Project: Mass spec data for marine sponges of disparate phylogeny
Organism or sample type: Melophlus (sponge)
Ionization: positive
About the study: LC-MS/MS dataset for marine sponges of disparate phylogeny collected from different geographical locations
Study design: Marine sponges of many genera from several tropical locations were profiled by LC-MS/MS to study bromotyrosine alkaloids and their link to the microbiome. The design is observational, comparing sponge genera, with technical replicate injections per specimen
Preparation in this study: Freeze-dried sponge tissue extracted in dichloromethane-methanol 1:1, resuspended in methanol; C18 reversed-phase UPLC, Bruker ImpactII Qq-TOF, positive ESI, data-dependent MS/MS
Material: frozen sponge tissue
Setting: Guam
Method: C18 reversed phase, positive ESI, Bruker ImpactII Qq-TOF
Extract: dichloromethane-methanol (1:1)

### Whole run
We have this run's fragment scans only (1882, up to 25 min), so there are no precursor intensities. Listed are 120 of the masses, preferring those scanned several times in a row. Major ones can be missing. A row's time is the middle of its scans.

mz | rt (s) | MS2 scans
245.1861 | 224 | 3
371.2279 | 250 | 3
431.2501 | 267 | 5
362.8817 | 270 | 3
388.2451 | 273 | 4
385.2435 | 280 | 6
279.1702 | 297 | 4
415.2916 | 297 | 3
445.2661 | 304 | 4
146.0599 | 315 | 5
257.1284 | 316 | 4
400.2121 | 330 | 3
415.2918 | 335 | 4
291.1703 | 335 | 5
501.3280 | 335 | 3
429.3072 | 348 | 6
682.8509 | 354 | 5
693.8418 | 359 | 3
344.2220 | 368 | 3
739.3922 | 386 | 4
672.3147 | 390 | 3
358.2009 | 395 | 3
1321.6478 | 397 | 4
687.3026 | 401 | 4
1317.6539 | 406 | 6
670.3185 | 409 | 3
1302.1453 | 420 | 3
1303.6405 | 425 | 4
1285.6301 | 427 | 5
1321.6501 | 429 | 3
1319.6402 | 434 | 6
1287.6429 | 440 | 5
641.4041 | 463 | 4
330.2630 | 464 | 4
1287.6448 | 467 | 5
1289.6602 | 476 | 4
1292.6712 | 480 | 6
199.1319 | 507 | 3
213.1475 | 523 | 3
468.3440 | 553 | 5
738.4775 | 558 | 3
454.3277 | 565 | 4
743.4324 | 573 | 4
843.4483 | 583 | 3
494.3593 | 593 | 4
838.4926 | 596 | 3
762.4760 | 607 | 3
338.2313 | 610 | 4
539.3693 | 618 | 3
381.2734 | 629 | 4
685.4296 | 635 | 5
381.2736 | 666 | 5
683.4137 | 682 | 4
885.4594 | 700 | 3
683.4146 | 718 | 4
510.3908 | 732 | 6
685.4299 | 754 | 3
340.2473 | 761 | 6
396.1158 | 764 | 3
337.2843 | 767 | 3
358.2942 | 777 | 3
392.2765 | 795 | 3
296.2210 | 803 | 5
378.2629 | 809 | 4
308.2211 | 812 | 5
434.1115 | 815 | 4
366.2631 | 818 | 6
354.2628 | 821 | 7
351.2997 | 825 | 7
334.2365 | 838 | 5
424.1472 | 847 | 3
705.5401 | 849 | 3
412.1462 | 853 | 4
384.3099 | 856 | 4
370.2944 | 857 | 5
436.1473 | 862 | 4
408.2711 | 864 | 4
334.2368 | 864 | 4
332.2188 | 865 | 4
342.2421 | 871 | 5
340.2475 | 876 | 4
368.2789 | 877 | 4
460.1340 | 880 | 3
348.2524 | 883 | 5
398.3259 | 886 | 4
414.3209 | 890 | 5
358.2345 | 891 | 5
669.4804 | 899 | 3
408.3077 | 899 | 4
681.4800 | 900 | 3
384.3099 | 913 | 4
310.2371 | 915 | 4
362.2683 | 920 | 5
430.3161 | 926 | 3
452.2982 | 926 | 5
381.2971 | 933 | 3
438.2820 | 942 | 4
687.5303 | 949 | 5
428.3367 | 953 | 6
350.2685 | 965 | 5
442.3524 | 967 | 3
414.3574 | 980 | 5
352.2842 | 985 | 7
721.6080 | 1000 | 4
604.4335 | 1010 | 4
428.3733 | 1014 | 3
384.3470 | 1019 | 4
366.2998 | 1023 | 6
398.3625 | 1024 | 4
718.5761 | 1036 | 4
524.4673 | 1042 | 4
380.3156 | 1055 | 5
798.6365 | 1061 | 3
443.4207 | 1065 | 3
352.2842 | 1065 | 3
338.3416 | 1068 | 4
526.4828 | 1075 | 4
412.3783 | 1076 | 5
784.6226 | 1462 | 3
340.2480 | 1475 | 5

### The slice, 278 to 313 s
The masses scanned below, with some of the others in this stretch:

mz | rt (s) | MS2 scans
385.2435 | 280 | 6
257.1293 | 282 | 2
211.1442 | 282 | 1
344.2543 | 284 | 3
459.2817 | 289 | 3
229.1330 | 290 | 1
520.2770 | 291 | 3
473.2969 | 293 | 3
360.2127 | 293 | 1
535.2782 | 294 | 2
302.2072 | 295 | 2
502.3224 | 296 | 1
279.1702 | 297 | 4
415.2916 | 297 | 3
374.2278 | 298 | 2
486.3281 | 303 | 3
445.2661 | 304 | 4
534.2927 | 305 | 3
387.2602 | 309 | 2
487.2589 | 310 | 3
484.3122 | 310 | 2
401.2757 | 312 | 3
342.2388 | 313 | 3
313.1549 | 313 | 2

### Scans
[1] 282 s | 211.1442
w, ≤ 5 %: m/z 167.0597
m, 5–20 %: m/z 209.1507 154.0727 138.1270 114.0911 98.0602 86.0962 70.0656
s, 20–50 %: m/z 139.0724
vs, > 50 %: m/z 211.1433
Composition C11H19N2O2+; not identified further. (p = 0.99). Likely class: Carboxylic acids and derivatives.
Assigned peaks:
- 70.0656 C4H8N+
- 86.0962 C5H12N+
- 98.0602 C5H8NO+
- 114.0911 C6H12NO+
- 138.1270 C9H16N+
- 154.0727 C7H10N2O2+•
- 211.1433 C11H19N2O2+ (precursor)

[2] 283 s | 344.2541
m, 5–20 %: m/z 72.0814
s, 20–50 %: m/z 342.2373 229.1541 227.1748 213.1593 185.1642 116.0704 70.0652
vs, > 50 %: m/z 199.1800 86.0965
[M+H]+ of C17H33N3O4; a weak lead is Leu-Ile-Val, CCC(C)C(NC(=O)C(N)CC(C)C)C(=O)NC(C(=O)O)C(C)C or something close to it. (p = 0.51).
Assigned peaks:
- 70.0652 C4H8N+
- 72.0814 C4H10N+
- 86.0965 C5H12N+
- 116.0704 C5H10NO2+
- 185.1642 C10H21N2O+
- 199.1800 C11H23N2O+
- 213.1593 C11H21N2O2+
- 227.1748 C12H23N2O2+
- 229.1541 C11H21N2O3+

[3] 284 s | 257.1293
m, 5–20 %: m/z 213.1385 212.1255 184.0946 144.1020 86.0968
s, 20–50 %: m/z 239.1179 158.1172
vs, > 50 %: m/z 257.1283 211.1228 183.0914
Composition C15H17N2O2+; not identified further. (p = 1.00).
Assigned peaks:
- 86.0968 C5H12N+
- 183.0914 C12H11N2+
- 211.1228 C14H15N2+
- 213.1385 C14H17N2+
- 239.1179 C15H15N2O+
- 257.1283 C15H17N2O2+ (precursor)

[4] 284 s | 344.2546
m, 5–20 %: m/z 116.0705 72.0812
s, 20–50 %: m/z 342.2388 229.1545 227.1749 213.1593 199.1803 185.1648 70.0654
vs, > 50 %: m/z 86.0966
[M+H]+ of C17H33N3O4; a weak lead is Leu-Ile-Val, CCC(C)C(NC(=O)C(N)CC(C)C)C(=O)NC(C(=O)O)C(C)C or something close to it. (p = 0.51).
Assigned peaks:
- 70.0654 C4H8N+
- 72.0812 C4H10N+
- 86.0966 C5H12N+
- 116.0705 C5H10NO2+
- 185.1648 C10H21N2O+
- 199.1803 C11H23N2O+
- 213.1593 C11H21N2O2+
- 227.1749 C12H23N2O2+
- 229.1545 C11H21N2O3+

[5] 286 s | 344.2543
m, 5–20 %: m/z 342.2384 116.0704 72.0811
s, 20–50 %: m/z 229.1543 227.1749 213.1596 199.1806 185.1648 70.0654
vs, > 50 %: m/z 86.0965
[M+H]+ of C17H33N3O4; a weak lead is Leu-Ile-Val, CCC(C)C(NC(=O)C(N)CC(C)C)C(=O)NC(C(=O)O)C(C)C or something close to it. (p = 0.51).
Assigned peaks:
- 70.0654 C4H8N+
- 72.0811 C4H10N+
- 86.0965 C5H12N+
- 116.0704 C5H10NO2+
- 185.1648 C10H21N2O+
- 199.1806 C11H23N2O+
- 213.1596 C11H21N2O2+
- 227.1749 C12H23N2O2+
- 229.1543 C11H21N2O3+

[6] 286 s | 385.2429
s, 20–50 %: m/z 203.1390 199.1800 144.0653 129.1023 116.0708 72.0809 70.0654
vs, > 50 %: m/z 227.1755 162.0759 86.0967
Composition C18H33N4O5+; not identified further. (p = 0.97).
Assigned peaks:
- 70.0654 C4H8N+
- 72.0809 C4H10N+
- 86.0967 C5H12N+
- 116.0708 C5H10NO2+
- 129.1023 C6H13N2O+
- 144.0653 C6H10NO3+
- 162.0759 C6H12NO4+
- 199.1800 C11H23N2O+
- 203.1390 C9H19N2O3+
- 227.1755 C12H23N2O2+

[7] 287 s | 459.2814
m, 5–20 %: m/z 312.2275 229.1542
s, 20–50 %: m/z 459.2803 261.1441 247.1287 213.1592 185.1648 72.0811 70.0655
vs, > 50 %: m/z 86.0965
C21H39N4O7+; most likely C21H38N4O7 as [M+H]+. No structure assigned. (p = 0.94).
Assigned peaks:
- 70.0655 C4H8N+
- 72.0811 C4H10N+
- 86.0965 C5H12N+
- 185.1648 C10H21N2O+
- 213.1592 C11H21N2O2+
- 229.1542 C11H21N2O3+
- 247.1287 C10H19N2O5+
- 261.1441 C11H21N2O5+
- 312.2275 C16H30N3O3+
- 459.2803 C21H39N4O7+ (precursor)

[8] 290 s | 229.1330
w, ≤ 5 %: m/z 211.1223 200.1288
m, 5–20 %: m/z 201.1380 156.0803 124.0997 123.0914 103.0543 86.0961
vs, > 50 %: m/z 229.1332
Best ion formula, uncertain: C14H17N2O+. (p = 0.56).
Assigned peaks:
- 86.0961 C5H12N+
- 103.0543 C8H7+
- 123.0914 C7H11N2+
- 156.0803 C11H10N+
- 201.1380 C13H17N2+
- 211.1223 C14H15N2+
- 229.1332 C14H17N2O+ (precursor)

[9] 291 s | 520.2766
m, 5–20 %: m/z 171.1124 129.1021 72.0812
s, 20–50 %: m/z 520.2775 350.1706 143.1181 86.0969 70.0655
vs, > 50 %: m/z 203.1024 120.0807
C25H38N5O7+; most likely C25H37N5O7 as [M+H]+. No structure assigned. (p = 0.95). Likely class: Polypeptides.
Possible structures for C25H37N5O7 [M+H]+ (probability):
- CC(N)C(=O)NC(C(=O)NC(Cc1ccccc1)C(=O)N1CCCC1C(=O)NC(CO)C(=O)O)C(C)C (in silico), p=14%
- not listed, p=86%
Assigned peaks:
- 70.0655 C4H8N+
- 72.0812 C4H10N+
- 86.0969 C5H12N+
- 120.0807 C8H10N+
- 129.1021 C6H13N2O+
- 143.1181 C7H15N2O+
- 171.1124 C8H15N2O2+
- 203.1024 C8H15N2O4+
- 350.1706 C17H24N3O5+
- 520.2775 C25H38N5O7+ (precursor)

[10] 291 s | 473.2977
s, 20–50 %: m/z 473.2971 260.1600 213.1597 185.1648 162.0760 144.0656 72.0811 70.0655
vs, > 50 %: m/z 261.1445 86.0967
Best ion formula, uncertain: C22H41N4O7+. (p = 0.56).
Assigned peaks:
- 70.0655 C4H8N+
- 72.0811 C4H10N+
- 86.0967 C5H12N+
- 144.0656 C6H10NO3+
- 162.0760 C6H12NO4+
- 185.1648 C10H21N2O+
- 213.1597 C11H21N2O2+
- 260.1600 C11H22N3O4+
- 261.1445 C11H21N2O5+
- 473.2971 C22H41N4O7+ (precursor)

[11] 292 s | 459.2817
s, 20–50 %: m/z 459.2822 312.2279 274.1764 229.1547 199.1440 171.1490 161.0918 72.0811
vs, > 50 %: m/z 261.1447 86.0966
Best ion formula, uncertain: C21H39N4O7+. (p = 0.67).
Assigned peaks:
- 72.0811 C4H10N+
- 86.0966 C5H12N+
- 161.0918 C6H13N2O3+
- 171.1490 C9H19N2O+
- 199.1440 C10H19N2O2+
- 229.1547 C11H21N2O3+
- 261.1447 C11H21N2O5+
- 274.1764 C12H24N3O4+
- 312.2279 C16H30N3O3+
- 459.2822 C21H39N4O7+ (precursor)

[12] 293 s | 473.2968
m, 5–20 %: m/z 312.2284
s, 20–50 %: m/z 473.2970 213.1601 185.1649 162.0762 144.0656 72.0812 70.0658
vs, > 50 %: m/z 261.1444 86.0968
Best ion formula, uncertain: C22H41N4O7+. (p = 0.56).
Assigned peaks:
- 70.0658 C4H8N+
- 72.0812 C4H10N+
- 86.0968 C5H12N+
- 144.0656 C6H10NO3+
- 162.0762 C6H12NO4+
- 185.1649 C10H21N2O+
- 213.1601 C11H21N2O2+
- 261.1444 C11H21N2O5+
- 312.2284 C16H30N3O3+
- 473.2970 C22H41N4O7+ (precursor)

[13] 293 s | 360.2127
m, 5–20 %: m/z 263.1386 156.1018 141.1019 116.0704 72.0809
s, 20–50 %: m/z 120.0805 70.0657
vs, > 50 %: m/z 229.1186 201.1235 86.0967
C16H30N3O6+; most likely C16H29N3O6 as [M+H]+. No structure assigned. (p = 0.94).
Possible structures for C16H29N3O6 [M+H]+ (probability):
- Ile-Asp-Ile, CCC(C)C(N)C(=O)NC(CC(=O)O)C(=O)NC(C(=O)O)C(C)CC, p=11%
- Leu-Asp-Leu, CC(C)CC(N)C(=O)NC(CC(=O)O)C(=O)NC(CC(C)C)C(=O)O, p=8%
- Leu-Asp-Ile, CCC(C)C(NC(=O)C(CC(=O)O)NC(=O)C(N)CC(C)C)C(=O)O, p=7%
- Ile-Asp-Leu, CCC(C)C(N)C(=O)NC(CC(=O)O)C(=O)NC(CC(C)C)C(=O)O, p=6%
- not listed, p=68%
Assigned peaks:
- 70.0657 C4H8N+
- 72.0809 C4H10N+
- 86.0967 C5H12N+
- 116.0704 C5H10NO2+
- 120.0805 C8H10N+
- 141.1019 C7H13N2O+
- 156.1018 C8H14NO2+
- 201.1235 C9H17N2O3+
- 229.1186 C10H17N2O4+
- 263.1386 C14H19N2O3+

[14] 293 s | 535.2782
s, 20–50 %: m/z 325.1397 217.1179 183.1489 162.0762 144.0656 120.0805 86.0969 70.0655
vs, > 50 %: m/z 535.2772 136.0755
C26H39N4O8+; most likely C26H38N4O8 as [M+H]+. No structure assigned. (p = 0.95). Likely class: Polypeptides.
Assigned peaks:
- 70.0655 C4H8N+
- 86.0969 C5H12N+
- 120.0805 C8H10N+
- 136.0755 C8H10NO+
- 144.0656 C6H10NO3+
- 162.0762 C6H12NO4+
- 183.1489 C10H19N2O+
- 217.1179 C9H17N2O4+
- 325.1397 C15H21N2O6+
- 535.2772 C26H39N4O8+ (precursor)

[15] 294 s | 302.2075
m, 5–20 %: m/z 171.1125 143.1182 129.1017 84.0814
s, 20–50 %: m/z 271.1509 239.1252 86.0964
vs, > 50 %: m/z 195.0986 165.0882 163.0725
C14H28N3O4+; most likely C14H27N3O4 as [M+H]+. No structure assigned. A better scan would help confirm this. (p = 0.79).
Assigned peaks:
- 84.0814 C5H10N+
- 86.0964 C5H12N+
- 129.1017 C6H13N2O+
- 143.1182 C7H15N2O+
- 163.0725 C8H9N3O+•
- 165.0882 C8H11N3O+•
- 171.1125 C8H15N2O2+

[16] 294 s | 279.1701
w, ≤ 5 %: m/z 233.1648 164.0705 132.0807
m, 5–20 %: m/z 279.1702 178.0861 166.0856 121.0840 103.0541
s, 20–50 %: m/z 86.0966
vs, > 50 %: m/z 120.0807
Putatively H-Phe-Leu-OH (C15H22N2O3, [M+H]+): CC(C)CC(NC(=O)C(N)Cc1ccccc1)C(=O)O Ambiguous: Phenylalanylisoleucine (CCC(C)C(NC(=O)C(N)Cc1ccccc1)C(=O)O) fits too. Compound class: Organic acids and derivatives / Carboxylic acids and derivatives.
Assigned peaks:
- 86.0966 C5H12N+
- 103.0541 C8H7+
- 120.0807 C8H10N+
- 132.0807 C9H10N+
- 233.1648 C14H21N2O+
- 279.1702 C15H23N2O3+ (precursor)

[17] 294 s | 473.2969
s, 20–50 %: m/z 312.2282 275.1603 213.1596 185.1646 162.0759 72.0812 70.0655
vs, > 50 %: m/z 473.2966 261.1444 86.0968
Best ion formula, uncertain: C22H41N4O7+. (p = 0.56).
Assigned peaks:
- 70.0655 C4H8N+
- 72.0812 C4H10N+
- 86.0968 C5H12N+
- 162.0759 C6H12NO4+
- 185.1646 C10H21N2O+
- 213.1596 C11H21N2O2+
- 261.1444 C11H21N2O5+
- 275.1603 C12H23N2O5+
- 312.2282 C16H30N3O3+
- 473.2966 C22H41N4O7+ (precursor)

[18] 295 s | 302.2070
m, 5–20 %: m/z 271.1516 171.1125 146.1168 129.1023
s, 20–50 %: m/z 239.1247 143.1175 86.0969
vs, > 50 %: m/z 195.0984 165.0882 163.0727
C14H28N3O4+; most likely C14H27N3O4 as [M+H]+. No structure assigned. A better scan would help confirm this. (p = 0.81).
Assigned peaks:
- 86.0969 C5H12N+
- 129.1023 C6H13N2O+
- 143.1175 C7H15N2O+
- 146.1168 C7H16NO2+
- 163.0727 C8H9N3O+•
- 165.0882 C8H11N3O+•
- 171.1125 C8H15N2O2+

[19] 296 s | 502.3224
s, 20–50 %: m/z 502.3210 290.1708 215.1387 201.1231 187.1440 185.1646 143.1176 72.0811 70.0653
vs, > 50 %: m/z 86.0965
Best ion formula, uncertain: C23H44N5O7+. (p = 0.84).
Assigned peaks:
- 70.0653 C4H8N+
- 72.0811 C4H10N+
- 86.0965 C5H12N+
- 143.1176 C7H15N2O+
- 185.1646 C10H21N2O+
- 187.1440 C9H19N2O2+
- 201.1231 C9H17N2O3+
- 215.1387 C10H19N2O3+
- 290.1708 C12H24N3O5+
- 502.3210 C23H44N5O7+ (precursor)

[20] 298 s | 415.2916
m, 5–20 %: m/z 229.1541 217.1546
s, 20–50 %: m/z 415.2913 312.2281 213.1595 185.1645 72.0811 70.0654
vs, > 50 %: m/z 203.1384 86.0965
C20H39N4O5+; most likely C20H38N4O5 as [M+H]+. No structure assigned. (p = 0.97). Likely class: Polypeptides.
Assigned peaks:
- 70.0654 C4H8N+
- 72.0811 C4H10N+
- 86.0965 C5H12N+
- 185.1645 C10H21N2O+
- 203.1384 C9H19N2O3+
- 213.1595 C11H21N2O2+
- 217.1546 C10H21N2O3+
- 229.1541 C11H21N2O3+
- 312.2281 C16H30N3O3+
- 415.2913 C20H39N4O5+ (precursor)

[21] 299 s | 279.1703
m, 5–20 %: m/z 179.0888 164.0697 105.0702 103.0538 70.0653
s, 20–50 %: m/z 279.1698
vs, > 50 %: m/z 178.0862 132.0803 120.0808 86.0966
C15H23N2O3+; most likely C15H22N2O3 as [M+H]+. No structure assigned. (p = 0.79). Likely class: Carboxylic acids and derivatives.
Assigned peaks:
- 70.0653 C4H8N+
- 86.0966 C5H12N+
- 103.0538 C8H7+
- 105.0702 C8H9+
- 120.0808 C8H10N+
- 132.0803 C9H10N+
- 164.0697 C9H10NO2+
- 178.0862 C10H12NO2+
- 279.1698 C15H23N2O3+ (precursor)

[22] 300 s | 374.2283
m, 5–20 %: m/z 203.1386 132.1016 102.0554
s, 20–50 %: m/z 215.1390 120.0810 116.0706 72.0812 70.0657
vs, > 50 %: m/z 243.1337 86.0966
Best ion formula, uncertain: C17H32N3O6+. (p = 0.63).
Possible structures for C17H31N3O6 [M+H]+ (probability):
- Leu-Glu-Ile, CCC(C)C(NC(=O)C(CCC(=O)O)NC(=O)C(N)CC(C)C)C(=O)O, p=14%
- Ile-Glu-Ile, CCC(C)C(N)C(=O)NC(CCC(=O)O)C(=O)NC(C(=O)O)C(C)CC, p=8%
- Glu-Leu-Ile, CCC(C)C(NC(=O)C(CC(C)C)NC(=O)C(N)CCC(=O)O)C(=O)O, p=6%
- Leu-Glu-Leu, CC(C)CC(N)C(=O)NC(CCC(=O)O)C(=O)NC(CC(C)C)C(=O)O, p=6%
- not listed, p=66%
Assigned peaks:
- 70.0657 C4H8N+
- 72.0812 C4H10N+
- 86.0966 C5H12N+
- 102.0554 C4H8NO2+
- 116.0706 C5H10NO2+
- 120.0810 C8H10N+
- 132.1016 C6H14NO2+
- 203.1386 C9H19N2O3+
- 215.1390 C10H19N2O3+
- 243.1337 C11H19N2O4+

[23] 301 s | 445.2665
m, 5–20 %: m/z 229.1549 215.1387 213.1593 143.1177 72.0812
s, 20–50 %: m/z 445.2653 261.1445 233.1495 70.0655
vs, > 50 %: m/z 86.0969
C20H37N4O7+; most likely C20H36N4O7 as [M+H]+. No structure assigned. A better scan would help confirm this. (p = 0.86).
Assigned peaks:
- 70.0655 C4H8N+
- 72.0812 C4H10N+
- 86.0969 C5H12N+
- 143.1177 C7H15N2O+
- 213.1593 C11H21N2O2+
- 215.1387 C10H19N2O3+
- 229.1549 C11H21N2O3+
- 233.1495 C10H21N2O4+
- 261.1445 C11H21N2O5+
- 445.2653 C20H37N4O7+ (precursor)

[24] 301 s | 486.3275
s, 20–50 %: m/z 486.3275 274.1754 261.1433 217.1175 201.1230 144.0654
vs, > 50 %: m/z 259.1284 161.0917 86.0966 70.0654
By mass alone: 144.0654 C6H10NO3+, 86.0966 C5H12N+, 70.0654 C4H8N+. Often a marker: 86.0966 (leucine or isoleucine immonium), 70.0654 (proline immonium); isomers are possible. No confident formula. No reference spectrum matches.

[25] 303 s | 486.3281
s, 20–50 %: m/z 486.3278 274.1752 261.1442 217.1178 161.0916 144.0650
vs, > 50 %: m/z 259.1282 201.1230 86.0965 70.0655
Best ion formula, uncertain: C23H44N5O6+. The call may need more than this one scan. (p = 0.69).
Assigned peaks:
- 70.0655 C4H8N+
- 86.0965 C5H12N+
- 144.0650 C6H10NO3+
- 161.0916 C6H13N2O3+
- 201.1230 C9H17N2O3+
- 217.1178 C9H17N2O4+
- 259.1282 C11H19N2O5+
- 261.1442 C11H21N2O5+
- 274.1752 C12H24N3O4+
- 486.3278 C23H44N5O6+ (precursor)

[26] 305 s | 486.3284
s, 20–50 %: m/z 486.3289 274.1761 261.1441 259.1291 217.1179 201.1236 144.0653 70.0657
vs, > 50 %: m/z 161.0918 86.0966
Best ion formula, uncertain: C23H44N5O6+. The call may need more than this one scan. (p = 0.63).
Assigned peaks:
- 70.0657 C4H8N+
- 86.0966 C5H12N+
- 144.0653 C6H10NO3+
- 161.0918 C6H13N2O3+
- 201.1236 C9H17N2O3+
- 217.1179 C9H17N2O4+
- 259.1291 C11H19N2O5+
- 261.1441 C11H21N2O5+
- 274.1761 C12H24N3O4+
- 486.3289 C23H44N5O6+ (precursor)

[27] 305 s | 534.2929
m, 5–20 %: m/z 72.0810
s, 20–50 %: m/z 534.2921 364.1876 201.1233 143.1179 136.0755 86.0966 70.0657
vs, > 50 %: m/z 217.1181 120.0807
C26H40N5O7+; most likely C26H39N5O7 as [M+H]+. No structure assigned. (p = 0.96). Likely class: Polypeptides.
Assigned peaks:
- 70.0657 C4H8N+
- 72.0810 C4H10N+
- 86.0966 C5H12N+
- 120.0807 C8H10N+
- 136.0755 C8H10NO+
- 143.1179 C7H15N2O+
- 201.1233 C9H17N2O3+
- 217.1181 C9H17N2O4+
- 534.2921 C26H40N5O7+ (precursor)

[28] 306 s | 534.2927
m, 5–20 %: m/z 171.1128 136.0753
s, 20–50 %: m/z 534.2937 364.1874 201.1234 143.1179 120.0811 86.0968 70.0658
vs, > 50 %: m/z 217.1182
C26H40N5O7+; most likely C26H39N5O7 as [M+H]+. No structure assigned. (p = 0.97). Likely class: Polypeptides.
Assigned peaks:
- 70.0658 C4H8N+
- 86.0968 C5H12N+
- 120.0811 C8H10N+
- 136.0753 C8H10NO+
- 143.1179 C7H15N2O+
- 171.1128 C8H15N2O2+
- 201.1234 C9H17N2O3+
- 217.1182 C9H17N2O4+
- 534.2937 C26H40N5O7+ (precursor)

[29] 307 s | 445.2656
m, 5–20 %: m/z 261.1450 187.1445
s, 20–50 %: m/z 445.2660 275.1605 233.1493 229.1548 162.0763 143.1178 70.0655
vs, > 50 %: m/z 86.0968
C20H37N4O7+; most likely C20H36N4O7 as [M+H]+. No structure assigned. A better scan would help confirm this. (p = 0.87).
Assigned peaks:
- 70.0655 C4H8N+
- 86.0968 C5H12N+
- 143.1178 C7H15N2O+
- 162.0763 C6H12NO4+
- 187.1445 C9H19N2O2+
- 229.1548 C11H21N2O3+
- 233.1493 C10H21N2O4+
- 261.1450 C11H21N2O5+
- 275.1605 C12H23N2O5+
- 445.2660 C20H37N4O7+ (precursor)

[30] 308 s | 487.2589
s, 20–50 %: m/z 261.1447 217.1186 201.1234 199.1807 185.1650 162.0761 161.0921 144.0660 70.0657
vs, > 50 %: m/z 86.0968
By mass alone: 144.0660 C6H10NO3+, 86.0968 C5H12N+, 70.0657 C4H8N+. Often a marker: 86.0968 (leucine or isoleucine immonium), 70.0657 (proline immonium); isomers are possible. No confident formula. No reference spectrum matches.

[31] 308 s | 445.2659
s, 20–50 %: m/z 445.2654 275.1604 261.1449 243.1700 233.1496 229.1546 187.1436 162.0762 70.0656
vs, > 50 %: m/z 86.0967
C20H37N4O7+; most likely C20H36N4O7 as [M+H]+. No structure assigned. (p = 0.89).
Assigned peaks:
- 70.0656 C4H8N+
- 86.0967 C5H12N+
- 162.0762 C6H12NO4+
- 187.1436 C9H19N2O2+
- 229.1546 C11H21N2O3+
- 233.1496 C10H21N2O4+
- 243.1700 C12H23N2O3+
- 261.1449 C11H21N2O5+
- 275.1604 C12H23N2O5+
- 445.2654 C20H37N4O7+ (precursor)

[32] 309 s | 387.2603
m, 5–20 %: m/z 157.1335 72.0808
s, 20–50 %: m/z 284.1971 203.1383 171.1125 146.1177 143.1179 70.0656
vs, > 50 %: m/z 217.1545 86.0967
C18H35N4O5+; most likely C18H34N4O5 as [M+H]+. No structure assigned. (p = 0.78).
Assigned peaks:
- 70.0656 C4H8N+
- 72.0808 C4H10N+
- 86.0967 C5H12N+
- 143.1179 C7H15N2O+
- 146.1177 C7H16NO2+
- 157.1335 C8H17N2O+
- 171.1125 C8H15N2O2+
- 203.1383 C9H19N2O3+
- 217.1545 C10H21N2O3+
- 284.1971 C14H26N3O3+

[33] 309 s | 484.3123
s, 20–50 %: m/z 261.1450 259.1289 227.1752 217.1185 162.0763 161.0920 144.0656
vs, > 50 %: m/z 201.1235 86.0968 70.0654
By mass alone: 144.0656 C6H10NO3+, 86.0968 C5H12N+, 70.0654 C4H8N+. Often a marker: 86.0968 (leucine or isoleucine immonium), 70.0654 (proline immonium); isomers are possible. No confident formula. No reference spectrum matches.

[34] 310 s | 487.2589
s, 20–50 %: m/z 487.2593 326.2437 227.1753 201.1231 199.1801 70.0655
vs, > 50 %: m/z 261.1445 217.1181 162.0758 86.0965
By mass alone: 86.0965 C5H12N+, 70.0655 C4H8N+. Often a marker: 86.0965 (leucine or isoleucine immonium), 70.0655 (proline immonium); isomers are possible. No confident formula. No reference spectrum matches.

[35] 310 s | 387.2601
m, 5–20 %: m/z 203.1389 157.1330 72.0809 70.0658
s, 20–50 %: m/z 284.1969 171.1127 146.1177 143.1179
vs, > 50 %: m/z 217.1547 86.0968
C18H35N4O5+; most likely C18H34N4O5 as [M+H]+. No structure assigned. (p = 0.78).
Assigned peaks:
- 70.0658 C4H8N+
- 72.0809 C4H10N+
- 86.0968 C5H12N+
- 143.1179 C7H15N2O+
- 146.1177 C7H16NO2+
- 157.1330 C8H17N2O+
- 171.1127 C8H15N2O2+
- 203.1389 C9H19N2O3+
- 217.1547 C10H21N2O3+
- 284.1969 C14H26N3O3+

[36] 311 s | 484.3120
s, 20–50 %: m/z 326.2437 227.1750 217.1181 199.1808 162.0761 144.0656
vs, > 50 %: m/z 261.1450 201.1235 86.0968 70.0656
By mass alone: 144.0656 C6H10NO3+, 86.0968 C5H12N+, 70.0656 C4H8N+. Often a marker: 86.0968 (leucine or isoleucine immonium), 70.0656 (proline immonium); isomers are possible. No confident formula. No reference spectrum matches.

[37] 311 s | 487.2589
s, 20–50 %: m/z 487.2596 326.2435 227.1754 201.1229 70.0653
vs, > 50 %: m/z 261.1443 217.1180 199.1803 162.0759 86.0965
By mass alone: 86.0965 C5H12N+, 70.0653 C4H8N+. Often a marker: 86.0965 (leucine or isoleucine immonium), 70.0653 (proline immonium); isomers are possible. No confident formula. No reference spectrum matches.

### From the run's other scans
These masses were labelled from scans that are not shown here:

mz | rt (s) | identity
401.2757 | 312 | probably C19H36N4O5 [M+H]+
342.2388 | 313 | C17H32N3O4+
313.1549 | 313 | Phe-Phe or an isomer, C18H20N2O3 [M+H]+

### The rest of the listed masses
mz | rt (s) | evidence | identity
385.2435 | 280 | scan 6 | C18H33N4O5+
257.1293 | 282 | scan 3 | C15H17N2O2+
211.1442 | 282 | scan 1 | C11H19N2O2+
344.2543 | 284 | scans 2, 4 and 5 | tentatively Leu-Ile-Val or an isomer, C17H33N3O4 [M+H]+
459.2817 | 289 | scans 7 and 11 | probably C21H38N4O7 [M+H]+
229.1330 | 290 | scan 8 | tentatively C14H17N2O+
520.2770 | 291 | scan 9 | probably C25H37N5O7 [M+H]+
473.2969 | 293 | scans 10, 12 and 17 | tentatively C22H41N4O7+
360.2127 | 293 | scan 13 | probably C16H29N3O6 [M+H]+
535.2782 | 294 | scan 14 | probably C26H38N4O8 [M+H]+
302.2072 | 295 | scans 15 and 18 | probably C14H27N3O4 [M+H]+
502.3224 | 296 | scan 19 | tentatively C23H44N5O7+
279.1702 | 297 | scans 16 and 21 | putatively H-Phe-Leu-OH or an isomer, C15H22N2O3 [M+H]+
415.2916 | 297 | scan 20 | probably C20H38N4O5 [M+H]+
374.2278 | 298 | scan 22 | tentatively C17H32N3O6+
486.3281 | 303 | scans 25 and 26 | tentatively C23H44N5O6+
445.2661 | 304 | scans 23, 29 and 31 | probably C20H36N4O7 [M+H]+
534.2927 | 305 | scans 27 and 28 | probably C26H39N5O7 [M+H]+
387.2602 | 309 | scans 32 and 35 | probably C18H34N4O5 [M+H]+
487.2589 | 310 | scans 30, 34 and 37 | unknown
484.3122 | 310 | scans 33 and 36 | unknown